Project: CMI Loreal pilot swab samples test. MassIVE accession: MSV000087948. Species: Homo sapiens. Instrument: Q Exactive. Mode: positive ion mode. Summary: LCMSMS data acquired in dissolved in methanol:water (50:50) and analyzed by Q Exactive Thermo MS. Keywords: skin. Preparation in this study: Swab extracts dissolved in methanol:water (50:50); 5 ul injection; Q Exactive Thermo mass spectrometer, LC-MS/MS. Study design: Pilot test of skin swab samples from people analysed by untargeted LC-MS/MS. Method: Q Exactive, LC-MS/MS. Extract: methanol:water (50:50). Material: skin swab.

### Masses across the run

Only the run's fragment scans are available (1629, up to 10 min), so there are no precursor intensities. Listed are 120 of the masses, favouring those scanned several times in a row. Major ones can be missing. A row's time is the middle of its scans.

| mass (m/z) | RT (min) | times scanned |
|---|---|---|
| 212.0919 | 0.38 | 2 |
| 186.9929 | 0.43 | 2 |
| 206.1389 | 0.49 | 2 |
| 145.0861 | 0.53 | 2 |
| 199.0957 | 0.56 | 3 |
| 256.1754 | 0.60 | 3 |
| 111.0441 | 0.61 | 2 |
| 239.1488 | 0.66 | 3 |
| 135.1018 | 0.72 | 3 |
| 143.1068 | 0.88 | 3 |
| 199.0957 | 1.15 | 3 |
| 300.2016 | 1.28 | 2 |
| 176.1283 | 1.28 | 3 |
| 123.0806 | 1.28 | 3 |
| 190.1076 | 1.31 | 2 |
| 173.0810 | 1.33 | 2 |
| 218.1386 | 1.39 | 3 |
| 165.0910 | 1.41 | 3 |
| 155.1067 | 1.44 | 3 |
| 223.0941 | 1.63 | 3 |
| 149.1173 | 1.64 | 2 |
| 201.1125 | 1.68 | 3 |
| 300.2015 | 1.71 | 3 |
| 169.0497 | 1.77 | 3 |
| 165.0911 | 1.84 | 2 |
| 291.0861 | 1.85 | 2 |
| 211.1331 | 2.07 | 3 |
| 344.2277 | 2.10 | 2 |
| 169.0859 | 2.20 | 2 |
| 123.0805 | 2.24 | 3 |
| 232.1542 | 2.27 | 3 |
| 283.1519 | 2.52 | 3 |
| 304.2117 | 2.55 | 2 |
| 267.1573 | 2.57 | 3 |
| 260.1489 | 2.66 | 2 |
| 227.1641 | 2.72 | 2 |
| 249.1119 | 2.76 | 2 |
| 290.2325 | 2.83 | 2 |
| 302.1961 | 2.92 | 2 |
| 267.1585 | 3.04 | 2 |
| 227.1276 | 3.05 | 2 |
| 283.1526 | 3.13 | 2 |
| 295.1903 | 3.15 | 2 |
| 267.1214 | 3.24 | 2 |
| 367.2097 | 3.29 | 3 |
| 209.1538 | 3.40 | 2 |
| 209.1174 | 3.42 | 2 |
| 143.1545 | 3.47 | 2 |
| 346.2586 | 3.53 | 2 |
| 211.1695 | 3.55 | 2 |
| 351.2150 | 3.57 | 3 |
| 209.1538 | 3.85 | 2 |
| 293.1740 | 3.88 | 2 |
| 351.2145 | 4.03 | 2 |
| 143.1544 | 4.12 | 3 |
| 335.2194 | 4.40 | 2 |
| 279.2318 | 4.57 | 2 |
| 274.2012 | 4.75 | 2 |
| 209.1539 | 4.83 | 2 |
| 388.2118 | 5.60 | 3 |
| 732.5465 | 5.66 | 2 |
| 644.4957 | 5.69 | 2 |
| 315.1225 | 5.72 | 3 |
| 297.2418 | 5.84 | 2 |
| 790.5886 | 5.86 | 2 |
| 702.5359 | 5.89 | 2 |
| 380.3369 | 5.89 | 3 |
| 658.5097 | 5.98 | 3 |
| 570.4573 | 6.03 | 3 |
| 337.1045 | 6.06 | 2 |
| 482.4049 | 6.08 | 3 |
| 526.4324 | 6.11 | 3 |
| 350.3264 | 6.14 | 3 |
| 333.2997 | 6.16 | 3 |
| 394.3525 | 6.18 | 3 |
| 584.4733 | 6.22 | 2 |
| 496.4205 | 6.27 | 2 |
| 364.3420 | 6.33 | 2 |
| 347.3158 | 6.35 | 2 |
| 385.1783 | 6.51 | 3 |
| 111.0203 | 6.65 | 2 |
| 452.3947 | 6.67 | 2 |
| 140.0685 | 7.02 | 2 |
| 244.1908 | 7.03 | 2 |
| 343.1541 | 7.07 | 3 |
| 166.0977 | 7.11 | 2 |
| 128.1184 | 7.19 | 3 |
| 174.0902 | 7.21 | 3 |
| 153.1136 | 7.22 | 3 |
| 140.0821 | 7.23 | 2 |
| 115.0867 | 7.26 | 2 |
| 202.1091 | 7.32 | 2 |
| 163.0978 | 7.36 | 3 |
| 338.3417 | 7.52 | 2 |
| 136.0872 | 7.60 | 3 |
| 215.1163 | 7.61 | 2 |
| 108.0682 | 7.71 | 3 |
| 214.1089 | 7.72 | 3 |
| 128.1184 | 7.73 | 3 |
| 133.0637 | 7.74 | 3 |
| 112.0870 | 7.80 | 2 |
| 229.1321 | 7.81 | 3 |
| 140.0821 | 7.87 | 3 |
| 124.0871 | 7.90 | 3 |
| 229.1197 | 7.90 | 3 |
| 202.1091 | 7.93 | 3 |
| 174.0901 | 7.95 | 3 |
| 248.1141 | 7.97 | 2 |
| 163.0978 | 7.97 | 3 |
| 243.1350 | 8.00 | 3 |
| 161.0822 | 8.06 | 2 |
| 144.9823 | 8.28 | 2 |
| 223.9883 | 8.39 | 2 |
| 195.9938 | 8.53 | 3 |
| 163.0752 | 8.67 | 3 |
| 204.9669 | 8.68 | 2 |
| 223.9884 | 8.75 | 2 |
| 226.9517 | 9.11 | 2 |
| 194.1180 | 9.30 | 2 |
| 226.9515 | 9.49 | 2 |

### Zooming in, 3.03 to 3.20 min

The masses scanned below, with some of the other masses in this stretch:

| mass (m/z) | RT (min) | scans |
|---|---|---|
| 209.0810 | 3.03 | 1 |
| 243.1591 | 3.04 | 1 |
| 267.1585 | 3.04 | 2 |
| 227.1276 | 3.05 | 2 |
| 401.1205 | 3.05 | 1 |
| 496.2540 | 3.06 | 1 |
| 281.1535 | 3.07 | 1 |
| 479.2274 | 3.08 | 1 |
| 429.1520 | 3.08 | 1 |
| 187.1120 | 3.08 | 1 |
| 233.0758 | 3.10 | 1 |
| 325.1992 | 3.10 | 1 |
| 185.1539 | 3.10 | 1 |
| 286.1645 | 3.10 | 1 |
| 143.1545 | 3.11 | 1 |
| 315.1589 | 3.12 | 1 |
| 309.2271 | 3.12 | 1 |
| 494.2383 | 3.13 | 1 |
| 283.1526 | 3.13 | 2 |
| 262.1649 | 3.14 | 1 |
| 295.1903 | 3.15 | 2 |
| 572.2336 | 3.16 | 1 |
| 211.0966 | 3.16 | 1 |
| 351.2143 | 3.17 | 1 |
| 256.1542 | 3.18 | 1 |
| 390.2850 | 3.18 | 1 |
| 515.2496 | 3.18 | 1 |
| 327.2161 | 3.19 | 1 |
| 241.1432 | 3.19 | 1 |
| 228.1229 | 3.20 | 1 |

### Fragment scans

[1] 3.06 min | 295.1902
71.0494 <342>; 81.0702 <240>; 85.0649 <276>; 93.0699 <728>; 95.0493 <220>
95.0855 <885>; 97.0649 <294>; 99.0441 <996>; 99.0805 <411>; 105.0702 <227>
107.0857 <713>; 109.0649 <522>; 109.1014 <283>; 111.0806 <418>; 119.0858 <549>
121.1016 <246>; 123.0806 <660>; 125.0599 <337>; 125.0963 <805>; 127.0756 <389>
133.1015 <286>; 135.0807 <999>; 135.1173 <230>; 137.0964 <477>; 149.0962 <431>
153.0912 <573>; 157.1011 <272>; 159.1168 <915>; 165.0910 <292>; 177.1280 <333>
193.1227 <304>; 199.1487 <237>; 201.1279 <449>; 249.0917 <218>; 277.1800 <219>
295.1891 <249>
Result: Likely formula C17H26O4 ([M+H]+, ion C17H27O4+). Confidence 0.81.
Annotated peaks: 295.1891: C17H27O4+ precursor; 277.1800: C17H25O3+ (H2O lost); 201.1279: C14H17O+; 199.1487: C15H19+; 193.1227: C12H17O2+ (C5H10O2 lost); 177.1280: C12H17O+ (C5H10O3 lost); 165.0910: C10H13O2+ (C7H14O2 lost); 159.1168: C12H15+ (C5H12O4 lost); 157.1011: C12H13+; 153.0912: C9H13O2+ (C8H14O2 lost); 149.0962: C10H13O+ (C7H14O3 lost); 137.0964: C9H13O+ (C8H14O3 lost); 135.1173: C10H15+ (C7H12O4 lost); 135.0807: C9H11O+ (C8H16O3 lost); 133.1015: C10H13+ (C7H14O4 lost); 127.0756: C7H11O2+ (C10H16O2 lost); 125.0963: C8H13O+ (C9H14O3 lost); 125.0599: C7H9O2+ (C10H18O2 lost); 123.0806: C8H11O+ (C9H16O3 lost); 121.1016: C9H13+ (C8H14O4 lost); 119.0858: C9H11+ (C8H16O4 lost); 111.0806: C7H11O+ (C10H16O3 lost); 109.1014: C8H13+ (C9H14O4 lost); 109.0649: C7H9O+ (C10H18O3 lost); 107.0857: C8H11+ (C9H16O4 lost); 105.0702: C8H9+ (C9H18O4 lost); 99.0805: C6H11O+ (C11H16O3 lost); 99.0441: C5H7O2+ (C12H20O2 lost); 97.0649: C6H9O+ (C11H18O3 lost); 95.0855: C7H11+; 95.0493: C6H7O+; 93.0699: C7H9+; 85.0649: C5H9O+; 81.0702: C6H9+; 71.0494: C4H7O+

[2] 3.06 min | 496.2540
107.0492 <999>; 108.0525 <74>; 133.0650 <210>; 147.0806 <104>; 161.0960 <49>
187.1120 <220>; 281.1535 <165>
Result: [M+NH4]+ of C25H34O9; a weak lead is OCC1OC(OC(CCc2ccc(O)cc2)CC(O)CCc2ccc(O)cc2)C(O)C(O)C1O or something close to it. Confidence 0.52.
Annotated peaks: 187.1120: C13H15O+; 161.0960: C11H13O+; 147.0806: C10H11O+; 133.0650: C9H9O+; 107.0492: C7H7O+

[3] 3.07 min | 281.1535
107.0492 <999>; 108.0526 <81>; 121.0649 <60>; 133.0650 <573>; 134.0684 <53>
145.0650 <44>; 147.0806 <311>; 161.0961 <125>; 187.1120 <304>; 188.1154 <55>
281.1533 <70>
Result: Ion formula C19H21O2+; adduct and structure open. Confidence 0.98.
Annotated peaks: 281.1533: C19H21O2+ precursor; 187.1120: C13H15O+ (C6H6O lost); 161.0961: C11H13O+ (C8H8O lost); 147.0806: C10H11O+ (C9H10O lost); 145.0650: C10H9O+ (C9H12O lost); 133.0650: C9H9O+ (C10H12O lost); 121.0649: C8H9O+ (C11H12O lost); 107.0492: C7H7O+ (C12H14O lost)

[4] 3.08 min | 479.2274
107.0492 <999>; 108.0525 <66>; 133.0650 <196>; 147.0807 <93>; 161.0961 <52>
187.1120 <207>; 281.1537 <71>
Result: Comes out with scan 2, and the two masses fit one molecule, C25H34O9, as [M+NH4]+ there and [M+H]+ here. [M+H]+ of C25H34O9; a weak lead is OCC1OC(OC(CCc2ccc(O)cc2)CC(O)CCc2ccc(O)cc2)C(O)C(O)C1O or something close to it. Confidence 0.61.
Annotated peaks: 281.1537: C19H21O2+ (C6H14O7 lost); 187.1120: C13H15O+; 161.0961: C11H13O+; 147.0807: C10H11O+; 133.0650: C9H9O+; 107.0492: C7H7O+

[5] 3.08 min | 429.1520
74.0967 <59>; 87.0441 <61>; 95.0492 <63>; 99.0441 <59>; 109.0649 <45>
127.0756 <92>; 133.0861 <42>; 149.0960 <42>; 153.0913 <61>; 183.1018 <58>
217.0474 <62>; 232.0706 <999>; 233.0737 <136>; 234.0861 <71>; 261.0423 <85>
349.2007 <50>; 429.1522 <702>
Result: Likely formula C21H26O8 ([M+Na]+, ion C21H26NaO8+). Confidence 0.89.
Annotated peaks: 429.1522: C21H26NaO8+ precursor; 232.0706: C11H13NaO4+•; 217.0474: C10H10NaO4+; 183.1018: C10H15O3+; 153.0913: C9H13O2+; 149.0960: C10H13O+; 133.0861: C6H13O3+; 127.0756: C7H11O2+; 109.0649: C7H9O+; 99.0441: C5H7O2+; 95.0492: C6H7O+; 87.0441: C4H7O2+
Ranked candidates for C21H26O8 [M+Na]+: COc1cc(C(O)C(CO)Oc2c(OC)cc(C=CCO)cc2OC)ccc1O: 0.15; something else: 0.85

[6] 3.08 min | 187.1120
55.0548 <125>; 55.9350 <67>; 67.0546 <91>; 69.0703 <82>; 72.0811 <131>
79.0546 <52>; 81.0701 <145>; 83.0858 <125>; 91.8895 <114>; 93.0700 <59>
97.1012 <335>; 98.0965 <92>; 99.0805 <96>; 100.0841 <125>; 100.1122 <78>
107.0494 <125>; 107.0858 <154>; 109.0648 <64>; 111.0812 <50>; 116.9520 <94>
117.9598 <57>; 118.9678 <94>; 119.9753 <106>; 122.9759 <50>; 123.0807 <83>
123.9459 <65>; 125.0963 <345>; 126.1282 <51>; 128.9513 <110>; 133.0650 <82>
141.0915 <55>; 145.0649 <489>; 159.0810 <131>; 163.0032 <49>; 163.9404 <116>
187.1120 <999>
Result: Tentative composition C13H15O+. Possibly formed in the source.

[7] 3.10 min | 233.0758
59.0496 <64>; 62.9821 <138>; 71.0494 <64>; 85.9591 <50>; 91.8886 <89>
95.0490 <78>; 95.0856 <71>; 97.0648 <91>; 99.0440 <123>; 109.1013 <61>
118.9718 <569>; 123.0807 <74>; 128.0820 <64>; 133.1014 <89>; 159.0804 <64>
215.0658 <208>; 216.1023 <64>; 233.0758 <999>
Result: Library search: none. Tentative formulas, best first: C10H18O2PS+ 0.27; C11H18ClOS+ 0.08. Neutral losses: H2O to 215.0658. Low-mass fragments fit 133.1014 C10H13+, 128.0820 C5H10N3O+, 99.0440 C5H7O2+, 95.0490 C6H7O+, 71.0494 C4H7O+, 59.0496 C3H7O+.

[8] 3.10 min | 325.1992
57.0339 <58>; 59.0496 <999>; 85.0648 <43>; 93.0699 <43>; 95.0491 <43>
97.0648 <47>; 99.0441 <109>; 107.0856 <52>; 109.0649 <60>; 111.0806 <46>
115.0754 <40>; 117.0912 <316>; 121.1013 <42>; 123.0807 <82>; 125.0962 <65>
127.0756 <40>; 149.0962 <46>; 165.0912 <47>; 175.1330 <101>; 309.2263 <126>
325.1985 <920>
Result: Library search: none. Tentative formulas, best first: C16H30NaO5+ 0.09. Low-mass fragments fit 125.0962 C8H13O+, 123.0807 C8H11O+, 117.0912 C6H13O2+, 109.0649 C7H9O+, 107.0856 C8H11+, 99.0441 C5H7O2+, 59.0496 C3H7O+, 57.0339 C3H5O+.

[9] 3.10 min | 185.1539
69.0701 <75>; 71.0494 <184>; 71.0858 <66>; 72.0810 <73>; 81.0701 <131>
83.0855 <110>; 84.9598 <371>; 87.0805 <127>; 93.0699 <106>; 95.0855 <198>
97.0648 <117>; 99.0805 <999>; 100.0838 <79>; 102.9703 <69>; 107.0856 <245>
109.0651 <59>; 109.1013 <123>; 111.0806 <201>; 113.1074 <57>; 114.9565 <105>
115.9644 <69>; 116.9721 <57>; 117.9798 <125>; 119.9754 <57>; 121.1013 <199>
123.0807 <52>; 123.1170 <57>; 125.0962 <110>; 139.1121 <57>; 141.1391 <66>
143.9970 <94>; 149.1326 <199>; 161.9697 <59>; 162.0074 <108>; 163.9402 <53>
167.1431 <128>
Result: Likely formula C11H20O2 ([M+H]+, ion C11H21O2+). Confidence 0.93.
Annotated peaks: 167.1431: C11H19O+ (H2O lost); 149.1326: C11H17+ (2 H2O lost); 139.1121: C9H15O+ (C2H6O lost); 125.0962: C8H13O+ (C3H8O lost); 123.1170: C9H15+ (C2H6O2 lost); 123.0807: C8H11O+; 121.1013: C9H13+; 111.0806: C7H11O+ (C4H10O lost); 109.1013: C8H13+ (C3H8O2 lost); 107.0856: C8H11+; 99.0805: C6H11O+ (C5H10O lost); 97.0648: C6H9O+ (C5H12O lost); 95.0855: C7H11+ (C4H10O2 lost); 93.0699: C7H9+; 87.0805: C5H11O+ (C6H10O lost); 83.0855: C6H11+ (C5H10O2 lost); 81.0701: C6H9+ (C5H12O2 lost); 71.0858: C5H11+ (C6H10O2 lost); 71.0494: C4H7O+ (C7H14O lost); 69.0701: C5H9+ (C6H12O2 lost)

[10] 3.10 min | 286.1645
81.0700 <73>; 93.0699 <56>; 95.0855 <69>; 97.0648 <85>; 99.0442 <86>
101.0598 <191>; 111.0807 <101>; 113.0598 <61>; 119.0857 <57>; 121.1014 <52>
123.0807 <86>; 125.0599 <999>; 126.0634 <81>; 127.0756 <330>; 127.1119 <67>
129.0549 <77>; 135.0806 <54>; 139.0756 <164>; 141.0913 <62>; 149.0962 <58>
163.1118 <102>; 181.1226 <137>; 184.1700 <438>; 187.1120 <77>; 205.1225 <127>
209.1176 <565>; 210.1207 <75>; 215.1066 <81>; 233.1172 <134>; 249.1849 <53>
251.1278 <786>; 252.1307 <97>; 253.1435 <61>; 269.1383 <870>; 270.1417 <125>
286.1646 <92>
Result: Ion formula C14H24NO5+; adduct and structure open. Confidence 1.00.
Annotated peaks: 286.1646: C14H24NO5+ precursor; 269.1383: C14H21O5+ (NH3 lost); 251.1278: C14H19O4+ (H2O + NH3 lost); 233.1172: C14H17O3+ (2 H2O + NH3 lost); 215.1066: C14H15O2+; 209.1176: C12H17O3+ (C2H7NO2 lost); 205.1225: C13H17O2+; 187.1120: C13H15O+; 184.1700: C11H22NO+ (C3H2O4 lost); 181.1226: C11H17O2+ (C3H7NO3 lost); 163.1118: C11H15O+ (C3H9NO4 lost); 149.0962: C10H13O+ (C4H11NO4 lost); 141.0913: C8H13O2+ (C6H11NO3 lost); 139.0756: C8H11O2+ (C6H13NO3 lost); 135.0806: C9H11O+ (C5H13NO4 lost); 129.0549: C6H9O3+ (C8H15NO2 lost); 127.1119: C8H15O+ (C6H9NO4 lost); 127.0756: C7H11O2+ (C7H13NO3 lost); 125.0599: C7H9O2+ (C7H15NO3 lost); 123.0807: C8H11O+ (C6H13NO4 lost); 121.1014: C9H13+ (C5H11NO5 lost); 119.0857: C9H11+ (C5H13NO5 lost); 113.0598: C6H9O2+ (C8H15NO3 lost); 111.0807: C7H11O+ (C7H13NO4 lost); 101.0598: C5H9O2+ (C9H15NO3 lost); 99.0442: C5H7O2+ (C9H17NO3 lost); 97.0648: C6H9O+ (C8H15NO4 lost); 95.0855: C7H11+ (C7H13NO5 lost); 93.0699: C7H9+ (C7H15NO5 lost); 81.0700: C6H9+

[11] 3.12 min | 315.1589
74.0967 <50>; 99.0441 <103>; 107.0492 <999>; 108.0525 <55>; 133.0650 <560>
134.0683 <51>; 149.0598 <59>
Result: Tentative: Platyphyllonol (C19H22O4, [M+H]+), O=C(CCc1ccc(O)cc1)CC(O)CCc1ccc(O)cc1, or a close isomer.
Annotated peaks: 149.0598: C9H9O2+ (C10H14O2 lost); 133.0650: C9H9O+ (C10H14O3 lost); 107.0492: C7H7O+

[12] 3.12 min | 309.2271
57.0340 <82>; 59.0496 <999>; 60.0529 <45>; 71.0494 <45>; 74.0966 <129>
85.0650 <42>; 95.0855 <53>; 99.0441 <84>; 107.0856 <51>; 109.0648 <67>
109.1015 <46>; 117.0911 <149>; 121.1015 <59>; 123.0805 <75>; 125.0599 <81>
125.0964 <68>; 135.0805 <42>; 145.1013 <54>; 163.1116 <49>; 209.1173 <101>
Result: Likely formula C15H32O6 ([M+H]+, ion C15H33O6+). Confidence 0.98. Class: Organooxygen compounds.
Annotated peaks: 163.1116: C11H15O+; 145.1013: C11H13+; 135.0805: C9H11O+; 125.0964: C8H13O+; 125.0599: C7H9O2+; 123.0805: C8H11O+; 121.1015: C9H13+; 117.0911: C6H13O2+ (C9H20O4 lost); 109.1015: C8H13+; 109.0648: C7H9O+; 107.0856: C8H11+; 99.0441: C5H7O2+; 95.0855: C7H11+; 85.0650: C5H9O+; 71.0494: C4H7O+; 59.0496: C3H7O+; 57.0340: C3H5O+

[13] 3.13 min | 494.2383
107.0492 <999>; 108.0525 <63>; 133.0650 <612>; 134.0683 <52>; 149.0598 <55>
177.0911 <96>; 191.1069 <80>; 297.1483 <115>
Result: Level 2: 1,7-bis(4-hydroxyphenyl)-5-[(2R,3R,4S,5S,6R)-3,4,5-trihydroxy-6-(hydroxymethyl)oxan-2-yl]oxyheptan-3-one | C25H32O9 | [M+NH4]+ | O=C(CCc1ccc(O)cc1)CC(CCc1ccc(O)cc1)OC1OC(CO)C(O)C(O)C1O Regioisomers cannot be ruled out by MS2.
Annotated peaks: 297.1483: C19H21O3+ (C6H15NO6 lost); 191.1069: C12H15O2+; 177.0911: C11H13O2+; 149.0598: C9H9O2+; 133.0650: C9H9O+; 107.0492: C7H7O+

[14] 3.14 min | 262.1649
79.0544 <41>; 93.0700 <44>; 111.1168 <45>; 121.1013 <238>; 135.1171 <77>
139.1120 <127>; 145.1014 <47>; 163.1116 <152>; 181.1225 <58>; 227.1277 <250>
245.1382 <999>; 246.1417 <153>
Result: Ion formula C12H24NO5+; adduct and structure open. Confidence 1.00.
Annotated peaks: 245.1382: C12H21O5+ (NH3 lost); 227.1277: C12H19O4+ (H2O + NH3 lost); 181.1225: C11H17O2+; 163.1116: C11H15O+; 145.1014: C11H13+; 139.1120: C9H15O+ (C3H9NO4 lost); 135.1171: C10H15+; 121.1013: C9H13+; 111.1168: C8H15+ (C4H9NO5 lost); 93.0700: C7H9+; 79.0544: C6H7+

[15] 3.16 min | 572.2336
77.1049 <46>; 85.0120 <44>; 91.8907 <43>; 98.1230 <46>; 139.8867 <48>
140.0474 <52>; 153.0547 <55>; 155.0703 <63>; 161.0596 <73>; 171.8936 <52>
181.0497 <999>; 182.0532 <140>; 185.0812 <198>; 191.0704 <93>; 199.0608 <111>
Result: Likely formula C26H34O13 ([M+NH4]+, ion C26H38NO13+). Confidence 0.94.
Annotated peaks: 199.0608: C9H11O5+; 191.0704: C11H11O3+; 185.0812: C9H13O4+; 181.0497: C9H9O4+; 161.0596: C10H9O2+; 155.0703: C8H11O3+; 153.0547: C8H9O3+
Ranked candidates for C26H34O13 [M+NH4]+: COc1cc(C(=O)OCC2OC(Oc3c(OC)cc(CCCO)cc3OC)C(O)C(O)C2O)cc(OC)c1O (in silico): 0.08; COc1cc(C(=O)OCC2OC(Oc3c(OC)cc(CC(C)O)cc3OC)C(O)C(O)C2O)cc(OC)c1O (in silico): 0.03; something else: 0.89

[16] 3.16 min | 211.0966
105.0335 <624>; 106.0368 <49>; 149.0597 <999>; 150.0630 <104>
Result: Likely 2-(2-Hydroxyethoxy)ethyl benzoate, O=C(OCCOCCO)c1ccccc1 (C11H14O4, [M+H]+). Confidence 0.76.
Annotated peaks: 149.0597: C9H9O2+ (piece *CCOC(=O)c1ccccc1); 105.0335: C7H5O+ benzoyl
Ranked candidates for C11H14O4 [M+H]+: 2-(2-Hydroxyethoxy)ethyl benzoate, O=C(OCCOCCO)c1ccccc1: 0.76; something else: 0.24

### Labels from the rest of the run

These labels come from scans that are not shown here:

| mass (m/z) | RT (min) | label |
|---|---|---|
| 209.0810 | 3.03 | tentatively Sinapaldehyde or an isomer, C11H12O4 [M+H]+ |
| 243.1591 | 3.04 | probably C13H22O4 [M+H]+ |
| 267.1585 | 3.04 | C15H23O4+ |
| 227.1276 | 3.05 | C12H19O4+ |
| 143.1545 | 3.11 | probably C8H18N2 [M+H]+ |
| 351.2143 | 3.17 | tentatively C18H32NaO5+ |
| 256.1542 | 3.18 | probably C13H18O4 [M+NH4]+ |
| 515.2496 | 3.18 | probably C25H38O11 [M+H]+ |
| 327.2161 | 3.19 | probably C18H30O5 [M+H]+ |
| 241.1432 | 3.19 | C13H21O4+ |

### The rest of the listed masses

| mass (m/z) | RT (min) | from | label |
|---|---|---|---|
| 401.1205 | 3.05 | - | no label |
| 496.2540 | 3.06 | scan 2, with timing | probably [M+NH4]+ of the molecule that gives 479.2274 (C25H34O9) |
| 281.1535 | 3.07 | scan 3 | C19H21O2+ |
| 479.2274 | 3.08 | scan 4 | tentatively OCC1OC(OC(CCc2ccc(O)cc2)CC(O)CCc2ccc(O)cc2)C(O)C(O)C1O or an isomer, C25H34O9 [M+H]+ |
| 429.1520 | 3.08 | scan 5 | probably C21H26O8 [M+Na]+ |
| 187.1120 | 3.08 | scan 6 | tentatively C13H15O+ |
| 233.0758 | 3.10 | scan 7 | no label |
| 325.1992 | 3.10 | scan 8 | no label |
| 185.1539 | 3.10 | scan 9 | probably C11H20O2 [M+H]+ |
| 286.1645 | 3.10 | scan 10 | C14H24NO5+ |
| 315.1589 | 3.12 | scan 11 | tentatively Platyphyllonol or an isomer, C19H22O4 [M+H]+ |
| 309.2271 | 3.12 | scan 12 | probably C15H32O6 [M+H]+ |
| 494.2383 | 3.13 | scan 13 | putatively 1,7-bis(4-hydroxyphenyl)-5-[(2R,3R,4S,5S,6R)-3,4,5-trihydroxy-6-(hydroxymethyl)oxan-2-yl]oxyheptan-3-one or an isomer, C25H32O9 [M+NH4]+ |
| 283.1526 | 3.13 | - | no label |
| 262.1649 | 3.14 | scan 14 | C12H24NO5+ |
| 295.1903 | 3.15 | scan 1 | probably C17H26O4 [M+H]+ |
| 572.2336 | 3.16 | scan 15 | probably C26H34O13 [M+NH4]+ |
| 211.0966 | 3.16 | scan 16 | likely 2-(2-Hydroxyethoxy)ethyl benzoate, C11H14O4 [M+H]+, usually a lab contaminant |
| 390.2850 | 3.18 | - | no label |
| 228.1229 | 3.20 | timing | probably [M+NH4]+ of the molecule that gives 211.0966 (likely 2-(2-Hydroxyethoxy)ethyl benzoate), usually a lab contaminant |

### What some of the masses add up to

- At 3.08 min, 2 masses probably come from one molecule, tentatively OCC1OC(OC(CCc2ccc(O)cc2)CC(O)CCc2ccc(O)cc2)C(O)C(O)C1O or an isomer (C25H34O9): 479.2274 [M+H]+ and 496.2540 [M+NH4]+.
- At 3.16 min, 2 masses probably come from one molecule, likely 2-(2-Hydroxyethoxy)ethyl benzoate (C11H14O4), usually a lab contaminant: 211.0966 [M+H]+ and 228.1229 [M+NH4]+.